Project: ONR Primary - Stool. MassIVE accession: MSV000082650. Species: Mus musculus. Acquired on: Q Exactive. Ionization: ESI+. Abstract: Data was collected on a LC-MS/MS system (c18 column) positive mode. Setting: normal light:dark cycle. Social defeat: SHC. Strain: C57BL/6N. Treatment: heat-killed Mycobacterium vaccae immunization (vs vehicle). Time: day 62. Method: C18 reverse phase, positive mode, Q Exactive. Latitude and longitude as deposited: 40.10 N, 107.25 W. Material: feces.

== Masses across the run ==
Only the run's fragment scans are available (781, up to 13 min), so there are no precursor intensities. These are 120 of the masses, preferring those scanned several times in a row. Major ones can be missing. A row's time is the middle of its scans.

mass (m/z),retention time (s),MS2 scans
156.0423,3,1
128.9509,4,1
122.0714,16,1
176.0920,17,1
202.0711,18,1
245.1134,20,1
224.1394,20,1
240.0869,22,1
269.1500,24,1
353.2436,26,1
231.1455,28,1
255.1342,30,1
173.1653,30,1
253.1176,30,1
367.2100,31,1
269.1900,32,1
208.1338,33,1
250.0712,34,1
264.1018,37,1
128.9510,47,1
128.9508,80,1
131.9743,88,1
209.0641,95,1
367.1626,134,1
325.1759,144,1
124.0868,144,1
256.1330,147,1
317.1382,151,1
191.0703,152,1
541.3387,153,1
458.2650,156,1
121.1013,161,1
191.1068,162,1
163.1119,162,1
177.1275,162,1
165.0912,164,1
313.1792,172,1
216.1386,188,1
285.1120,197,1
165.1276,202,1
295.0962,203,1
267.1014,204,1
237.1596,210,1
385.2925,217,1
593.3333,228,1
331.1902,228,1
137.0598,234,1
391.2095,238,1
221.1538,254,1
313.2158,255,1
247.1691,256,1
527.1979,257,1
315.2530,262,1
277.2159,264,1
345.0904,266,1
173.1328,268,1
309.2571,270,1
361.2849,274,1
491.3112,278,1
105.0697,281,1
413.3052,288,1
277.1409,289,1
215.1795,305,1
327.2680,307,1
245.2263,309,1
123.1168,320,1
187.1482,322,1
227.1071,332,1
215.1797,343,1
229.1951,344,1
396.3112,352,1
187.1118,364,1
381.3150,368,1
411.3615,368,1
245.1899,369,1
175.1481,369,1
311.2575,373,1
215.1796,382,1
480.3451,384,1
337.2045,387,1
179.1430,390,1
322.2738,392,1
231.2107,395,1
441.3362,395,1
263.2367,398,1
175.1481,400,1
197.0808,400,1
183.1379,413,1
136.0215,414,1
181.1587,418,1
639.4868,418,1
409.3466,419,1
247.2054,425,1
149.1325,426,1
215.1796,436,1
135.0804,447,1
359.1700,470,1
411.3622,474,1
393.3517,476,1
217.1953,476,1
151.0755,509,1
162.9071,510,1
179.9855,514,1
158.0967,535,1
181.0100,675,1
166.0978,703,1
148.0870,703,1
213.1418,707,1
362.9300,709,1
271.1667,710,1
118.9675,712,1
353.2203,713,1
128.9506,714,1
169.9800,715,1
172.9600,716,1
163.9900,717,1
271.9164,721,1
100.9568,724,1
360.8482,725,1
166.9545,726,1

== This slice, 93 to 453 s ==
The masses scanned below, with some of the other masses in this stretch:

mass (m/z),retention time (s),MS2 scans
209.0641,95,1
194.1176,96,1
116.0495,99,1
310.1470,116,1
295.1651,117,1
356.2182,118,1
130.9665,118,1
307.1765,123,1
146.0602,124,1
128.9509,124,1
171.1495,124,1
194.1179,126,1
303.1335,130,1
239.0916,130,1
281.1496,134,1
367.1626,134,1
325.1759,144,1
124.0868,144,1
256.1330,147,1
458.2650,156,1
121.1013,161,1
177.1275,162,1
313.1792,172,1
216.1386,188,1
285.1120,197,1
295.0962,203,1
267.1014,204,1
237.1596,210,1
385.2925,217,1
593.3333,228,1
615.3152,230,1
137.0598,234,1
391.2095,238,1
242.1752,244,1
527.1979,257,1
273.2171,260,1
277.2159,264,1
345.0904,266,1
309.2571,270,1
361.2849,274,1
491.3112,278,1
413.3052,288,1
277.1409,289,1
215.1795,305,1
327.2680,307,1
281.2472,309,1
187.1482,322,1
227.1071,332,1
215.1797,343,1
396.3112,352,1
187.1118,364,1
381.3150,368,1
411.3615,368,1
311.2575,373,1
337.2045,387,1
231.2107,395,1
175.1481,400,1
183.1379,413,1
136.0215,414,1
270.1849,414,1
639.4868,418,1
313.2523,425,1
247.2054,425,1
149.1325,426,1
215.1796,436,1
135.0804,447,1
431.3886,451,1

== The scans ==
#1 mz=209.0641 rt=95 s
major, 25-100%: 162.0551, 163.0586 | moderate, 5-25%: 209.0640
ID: The ion is C10H10NO4+. What was isolated is the M+1 isotope of that ion.

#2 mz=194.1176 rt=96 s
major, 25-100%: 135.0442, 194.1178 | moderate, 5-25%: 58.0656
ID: Tentatively (4-carboxyphenyl)methyl-trimethylazanium, C[N+](C)(C)Cc1ccc(C(=O)O)cc1 (C11H16NO2, [M]+).
Candidates for C11H16NO2 [M]+, with the chance of each:
  (4-carboxyphenyl)methyl-trimethylazanium, C[N+](C)(C)Cc1ccc(C(=O)O)cc1, p=58%
  (3-carboxyphenyl)methyl-trimethylazanium, C[N+](C)(C)Cc1cccc(C(=O)O)c1, p=6%
  none of these, p=36%
Annotated peaks:
  58.0656 C3H8N+
  135.0442 C8H7O2+ (C3H9N lost)
  194.1178 C11H16NO2+ precursor

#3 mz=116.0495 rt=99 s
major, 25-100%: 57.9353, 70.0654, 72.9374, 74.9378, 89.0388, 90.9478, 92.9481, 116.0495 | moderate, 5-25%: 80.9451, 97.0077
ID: Ion formula probably C8H6N+. Another ion of the same compound would help confirm this. Some main peaks are unassigned, so the spectrum may be mixed.

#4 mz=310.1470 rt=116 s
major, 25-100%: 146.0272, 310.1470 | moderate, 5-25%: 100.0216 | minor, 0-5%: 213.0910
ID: Ion formula probably C16H24NO3S+.
Candidates for C16H23NO3S [M+H]+, with the chance of each:
  CCC(C)(C)c1ccc(OCC2NC(C(=O)O)CS2)cc1, p=16%
  Cc1ccc(C(C)(C)C)c(OCC2NC(C(=O)O)CS2)c1, p=6%
  none of these, p=78%
Annotated peaks:
  100.0216 C4H6NS+
  146.0272 C5H8NO2S+
  213.0910 C14H13O2+
  310.1470 C16H24NO3S+ precursor

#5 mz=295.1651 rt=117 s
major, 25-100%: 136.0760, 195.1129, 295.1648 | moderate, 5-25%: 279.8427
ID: Ion C15H23N2O4+, likely [M+H]+ of C15H22N2O4; structure open.
Candidates for C15H22N2O4 [M+H]+, with the chance of each:
  methyl 4-amino-N-(tert-butoxycarbonyl)phenylalaninate, COC(=O)C(Cc1ccc(N)cc1)NC(=O)OC(C)(C)C, p=10%
  none of these, p=90%
Annotated peaks:
  136.0760 C8H10NO+
  195.1129 C10H15N2O2+
  295.1648 C15H23N2O4+ precursor

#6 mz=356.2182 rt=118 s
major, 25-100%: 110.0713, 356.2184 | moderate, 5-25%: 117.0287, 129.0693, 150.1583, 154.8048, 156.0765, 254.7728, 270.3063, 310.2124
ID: Ion C17H30N3O5+, likely [M+H]+ of C17H29N3O5; structure open. This scan alone may not settle the call.
Annotated peaks:
  110.0713 C5H8N3+
  117.0287 C3H5N2O3+
  129.0693 C10H9+
  156.0765 C6H10N3O2+
  310.2124 C16H28N3O3+ (CH2O2 lost)
  356.2184 C17H30N3O5+ precursor

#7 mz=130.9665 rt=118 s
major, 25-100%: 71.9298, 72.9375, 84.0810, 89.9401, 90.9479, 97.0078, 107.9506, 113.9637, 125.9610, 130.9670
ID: Reads as inorganic or metal-containing ion.

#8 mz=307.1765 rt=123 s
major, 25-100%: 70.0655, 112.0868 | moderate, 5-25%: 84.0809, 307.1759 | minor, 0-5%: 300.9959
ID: Ion formula probably C15H23N4O3+. This scan alone may not settle the call.
Annotated peaks:
  70.0655 C4H8N+
  84.0809 C5H10N+
  112.0868 C5H10N3+
  307.1759 C15H23N4O3+ precursor

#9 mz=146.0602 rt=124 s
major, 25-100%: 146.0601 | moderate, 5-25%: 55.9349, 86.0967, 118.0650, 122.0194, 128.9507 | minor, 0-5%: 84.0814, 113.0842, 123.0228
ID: Ion formula probably C9H8NO+. This scan alone may not settle the call.

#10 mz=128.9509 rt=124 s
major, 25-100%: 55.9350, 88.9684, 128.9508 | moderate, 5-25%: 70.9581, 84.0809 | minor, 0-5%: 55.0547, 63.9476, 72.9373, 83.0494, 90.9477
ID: Reads as inorganic or metal-containing ion.

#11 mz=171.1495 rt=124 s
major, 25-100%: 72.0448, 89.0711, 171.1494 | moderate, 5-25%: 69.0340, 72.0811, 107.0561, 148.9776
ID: Ion C9H19N2O+, likely [M+H]+ of C9H18N2O; structure open.
Candidates for C9H18N2O [M+H]+, with the chance of each:
  3-Cyclohexyl-1,1-dimethylurea, CN(C)C(=O)NC1CCCCC1, p=27%
  none of these, p=73%
Annotated peaks:
  69.0340 C4H5O+
  72.0448 C3H6NO+ (C6H13N lost)
  72.0811 C4H10N+ (C5H9NO lost)
  89.0711 C3H9N2O+ (C6H10 lost)
  171.1494 C9H19N2O+ precursor

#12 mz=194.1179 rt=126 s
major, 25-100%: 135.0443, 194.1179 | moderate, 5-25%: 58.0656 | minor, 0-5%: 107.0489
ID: Tentatively (4-carboxyphenyl)methyl-trimethylazanium, C[N+](C)(C)Cc1ccc(C(=O)O)cc1 (C11H16NO2, [M]+).
Candidates for C11H16NO2 [M]+, with the chance of each:
  (4-carboxyphenyl)methyl-trimethylazanium, C[N+](C)(C)Cc1ccc(C(=O)O)cc1, p=58%
  (3-carboxyphenyl)methyl-trimethylazanium, C[N+](C)(C)Cc1cccc(C(=O)O)c1, p=6%
  none of these, p=36%
Annotated peaks:
  58.0656 C3H8N+
  107.0489 C7H7O+ (C4H9NO lost)
  135.0443 C8H7O2+ (C3H9N lost)
  194.1179 C11H16NO2+ precursor

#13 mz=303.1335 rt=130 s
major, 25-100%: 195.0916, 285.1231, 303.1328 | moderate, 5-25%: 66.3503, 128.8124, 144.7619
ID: Ion formula probably C16H19N2O4+. This scan alone may not settle the call.
Annotated peaks:
  195.0916 C13H11N2+
  285.1231 C16H17N2O3+ (H2O lost)
  303.1328 C16H19N2O4+ precursor

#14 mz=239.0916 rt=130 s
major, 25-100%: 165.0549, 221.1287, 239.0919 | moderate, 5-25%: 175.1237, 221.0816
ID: Ion formula probably C12H15O5+. This spectrum alone may not be enough to confirm it.
Annotated peaks:
  165.0549 C9H9O3+ (C3H6O2 lost)
  221.0816 C12H13O4+ (H2O lost)
  239.0919 C12H15O5+ precursor

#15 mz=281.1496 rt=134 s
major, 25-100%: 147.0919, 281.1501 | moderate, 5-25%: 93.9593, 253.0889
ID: Ion formula probably C14H21N2O4+. This scan alone may not settle the call.
Annotated peaks:
  147.0919 C9H11N2+
  281.1501 C14H21N2O4+ precursor

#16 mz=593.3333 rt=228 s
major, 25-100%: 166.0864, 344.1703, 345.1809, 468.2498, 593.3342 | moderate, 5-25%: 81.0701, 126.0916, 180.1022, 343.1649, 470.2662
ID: Ion C33H45N4O6+, likely [M+H]+ of C33H44N4O6; structure open.
Candidates for C33H44N4O6 [M+H]+, with the chance of each:
  Urobilinogen, CCC1=C(C)C(Cc2[nH]c(Cc3[nH]c(CC4NC(=O)C(C)=C4CC)c(C)c3CCC(=O)O)c(CCC(=O)O)c2C)NC1=O, p=53%
  none of these, p=47%
Annotated peaks:
  81.0701 C6H9+
  126.0916 C7H12NO+
  166.0864 C9H12NO2+
  180.1022 C10H14NO2+
  343.1649 C19H23N2O4+
  344.1703 C14H24N4O6+•
  345.1809 C19H25N2O4+
  468.2498 C26H34N3O5+
  470.2662 C26H36N3O5+
  593.3342 C33H45N4O6+ precursor

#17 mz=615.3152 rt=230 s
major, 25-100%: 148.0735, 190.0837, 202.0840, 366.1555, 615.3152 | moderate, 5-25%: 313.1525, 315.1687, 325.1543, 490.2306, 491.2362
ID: Elutes with scan 16, and the two masses fit one molecule, C33H44N4O6, as [M+H]+ there and [M+Na]+ here. Tentatively Urobilinogen, CCC1=C(C)C(Cc2[nH]c(Cc3[nH]c(CC4NC(=O)C(C)=C4CC)c(C)c3CCC(=O)O)c(CCC(=O)O)c2C)NC1=O (C33H44N4O6, [M+Na]+).
Candidates for C33H44N4O6 [M+Na]+, with the chance of each:
  Urobilinogen, CCC1=C(C)C(Cc2[nH]c(Cc3[nH]c(CC4NC(=O)C(C)=C4CC)c(C)c3CCC(=O)O)c(CCC(=O)O)c2C)NC1=O, p=69%
  CCC1=C(C)C(Cc2[nH]c(Cc3[nH]c(CC4NC(=O)C(CC)=C4C)c(C)c3CCC(=O)O)c(CCC(=O)O)c2C)NC1=O, p=8%
  none of these, p=23%
Annotated peaks:
  148.0735 C7H11NNaO+
  190.0837 C9H13NNaO2+
  202.0840 C10H13NNaO2+
  315.1687 C16H24N2NaO3+
  325.1543 C19H21N2O3+
  490.2306 C26H33N3NaO5+
  615.3152 C33H44N4NaO6+ precursor

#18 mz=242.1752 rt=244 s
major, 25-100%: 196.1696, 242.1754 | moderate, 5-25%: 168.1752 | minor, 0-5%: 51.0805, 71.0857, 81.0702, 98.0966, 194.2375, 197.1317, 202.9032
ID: The ion is C13H24NO3+.
Annotated peaks:
  71.0857 C5H11+
  81.0702 C6H9+
  98.0966 C6H12N+
  168.1752 C11H22N+ (C2H2O3 lost)
  196.1696 C12H22NO+ (CH2O2 lost)
  242.1754 C13H24NO3+ precursor

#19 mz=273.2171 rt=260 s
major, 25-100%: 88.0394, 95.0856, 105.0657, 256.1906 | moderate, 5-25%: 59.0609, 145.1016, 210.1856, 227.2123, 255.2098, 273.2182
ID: Ion C14H29N2O3+, likely [M+H]+ of C14H28N2O3; structure open.
Annotated peaks:
  59.0609 C2H7N2+
  88.0394 C3H6NO2+
  95.0856 C7H11+
  105.0657 C3H9N2O2+
  145.1016 C11H13+
  210.1856 C13H24NO+ (CH5NO2 lost)
  227.2123 C13H27N2O+ (CH2O2 lost)
  256.1906 C14H26NO3+ (NH3 lost)
  273.2182 C14H29N2O3+ precursor

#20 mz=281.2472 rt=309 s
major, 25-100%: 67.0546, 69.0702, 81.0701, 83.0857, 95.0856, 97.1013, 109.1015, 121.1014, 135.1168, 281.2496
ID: [M+H]+ of C18H32O2. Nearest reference: FA 18:2; the fit is partial.
Annotated peaks:
  67.0546 C5H7+
  69.0702 C5H9+
  81.0701 C6H9+
  83.0857 C6H11+
  95.0856 C7H11+
  97.1013 C7H13+
  109.1015 C8H13+
  121.1014 C9H13+
  135.1168 C10H15+
  281.2496 C18H33O2+ precursor

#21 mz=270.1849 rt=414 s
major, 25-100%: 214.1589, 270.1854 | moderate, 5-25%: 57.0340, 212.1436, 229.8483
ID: Ion C18H24NO+, likely [M+H]+ of C18H23NO; structure open.
Annotated peaks:
  57.0340 C3H5O+
  212.1436 C15H18N+ (C3H6O lost)
  214.1589 C15H20N+ (C3H4O lost)
  270.1854 C18H24NO+ precursor

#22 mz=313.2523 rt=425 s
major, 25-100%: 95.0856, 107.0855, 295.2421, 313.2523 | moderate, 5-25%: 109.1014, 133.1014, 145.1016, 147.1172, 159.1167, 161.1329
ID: The ion is C22H33O+.
Candidates, with the chance of each:
  CC(C=O)C1CCC2C3=CC=C4CCCCC4(C)C3CCC21C as [M+H]+, p=11%
  CC(C=O)C1CCC2C3CC=C4CC(O)CCC4(C)C3CCC12C as [M+H-H2O]+, p=8%
  CC(=O)C1CCC2C3=CC=C4CC(C)CCC4(C)C3CCC12C as [M+H]+, p=4%
  CC(=O)C1C(C)CC2C3CCC4CC=CCC4(C)C3=CCC21C as [M+H]+, p=4%
  none of these, p=73%
Annotated peaks:
  95.0856 C7H11+
  107.0855 C8H11+
  109.1014 C8H13+
  133.1014 C10H13+
  145.1016 C11H13+
  147.1172 C11H15+
  159.1167 C12H15+
  161.1329 C12H17+
  295.2421 C22H31+ (H2O lost)
  313.2523 C22H33O+ precursor

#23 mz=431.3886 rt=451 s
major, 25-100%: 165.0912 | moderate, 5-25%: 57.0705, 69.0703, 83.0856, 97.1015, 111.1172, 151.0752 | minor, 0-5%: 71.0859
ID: Ion C29H51O2+, likely [M+H]+ of C29H50O2; structure open. Likely class: Prenol lipids.
Annotated peaks:
  57.0705 C4H9+
  69.0703 C5H9+
  71.0859 C5H11+
  83.0856 C6H11+
  97.1015 C7H13+
  111.1172 C8H15+
  151.0752 C9H11O2+
  165.0912 C10H13O2+

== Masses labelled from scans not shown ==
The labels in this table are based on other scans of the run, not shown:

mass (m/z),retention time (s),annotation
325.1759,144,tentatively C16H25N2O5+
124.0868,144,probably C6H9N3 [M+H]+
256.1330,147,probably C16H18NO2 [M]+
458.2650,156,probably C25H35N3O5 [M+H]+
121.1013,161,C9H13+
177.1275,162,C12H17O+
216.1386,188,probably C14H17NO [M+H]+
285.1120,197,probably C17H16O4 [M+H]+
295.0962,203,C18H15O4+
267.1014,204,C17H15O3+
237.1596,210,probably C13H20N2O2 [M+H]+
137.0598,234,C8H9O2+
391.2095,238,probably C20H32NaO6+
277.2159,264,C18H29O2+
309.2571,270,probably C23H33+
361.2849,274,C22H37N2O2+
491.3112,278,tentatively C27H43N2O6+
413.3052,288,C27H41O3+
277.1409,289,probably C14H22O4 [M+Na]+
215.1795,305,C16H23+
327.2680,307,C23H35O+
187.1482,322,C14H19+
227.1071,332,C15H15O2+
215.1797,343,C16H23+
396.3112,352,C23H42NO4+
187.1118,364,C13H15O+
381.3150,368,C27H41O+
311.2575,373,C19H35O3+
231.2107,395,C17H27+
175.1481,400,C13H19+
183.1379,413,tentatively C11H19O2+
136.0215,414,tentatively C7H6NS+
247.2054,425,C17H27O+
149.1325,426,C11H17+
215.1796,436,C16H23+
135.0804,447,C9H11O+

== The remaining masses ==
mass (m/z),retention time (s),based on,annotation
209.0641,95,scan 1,perhaps an isotope peak of C10H10NO4+
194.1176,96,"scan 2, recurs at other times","tentatively (4-carboxyphenyl)methyl-trimethylazanium, C11H16NO2 [M]+, usually a lab contaminant (perhaps background, or a peak's tail)"
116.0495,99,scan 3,tentatively C8H6N+ (the spectrum may be mixed)
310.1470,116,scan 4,tentatively C16H24NO3S+
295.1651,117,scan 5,probably C15H22N2O4 [M+H]+
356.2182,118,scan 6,probably C17H29N3O5 [M+H]+
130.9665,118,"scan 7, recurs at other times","probably an inorganic or metal-containing ion (perhaps background, or a peak's tail)"
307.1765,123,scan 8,tentatively C15H23N4O3+
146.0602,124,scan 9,tentatively C9H8NO+
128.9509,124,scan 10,probably an inorganic or metal-containing ion
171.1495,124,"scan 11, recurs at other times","probably C9H18N2O [M+H]+ (perhaps background, or a peak's tail)"
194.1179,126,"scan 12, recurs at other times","tentatively (4-carboxyphenyl)methyl-trimethylazanium, C11H16NO2 [M]+, usually a lab contaminant (perhaps background, or a peak's tail)"
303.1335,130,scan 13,tentatively C16H19N2O4+
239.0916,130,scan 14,tentatively C12H15O5+
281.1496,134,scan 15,tentatively C14H21N2O4+
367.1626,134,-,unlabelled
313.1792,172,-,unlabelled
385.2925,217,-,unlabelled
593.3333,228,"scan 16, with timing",probably [M+H]+ of the molecule that gives 615.3152 (tentatively Urobilinogen)
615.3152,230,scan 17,"tentatively Urobilinogen, C33H44N4O6 [M+Na]+"
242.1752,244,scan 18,C13H24NO3+
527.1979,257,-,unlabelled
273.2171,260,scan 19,probably C14H28N2O3 [M+H]+
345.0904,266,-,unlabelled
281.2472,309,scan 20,"tentatively FA 18:2 or an isomer, C18H32O2 [M+H]+"
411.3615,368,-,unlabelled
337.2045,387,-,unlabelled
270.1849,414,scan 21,probably C18H23NO [M+H]+
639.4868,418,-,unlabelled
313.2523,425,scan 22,C22H33O+
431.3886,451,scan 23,probably C29H50O2 [M+H]+

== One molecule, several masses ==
- At 230 s, 2 masses probably come from one molecule, tentatively Urobilinogen (C33H44N4O6): 615.3152 [M+Na]+ and 593.3333 [M+H]+.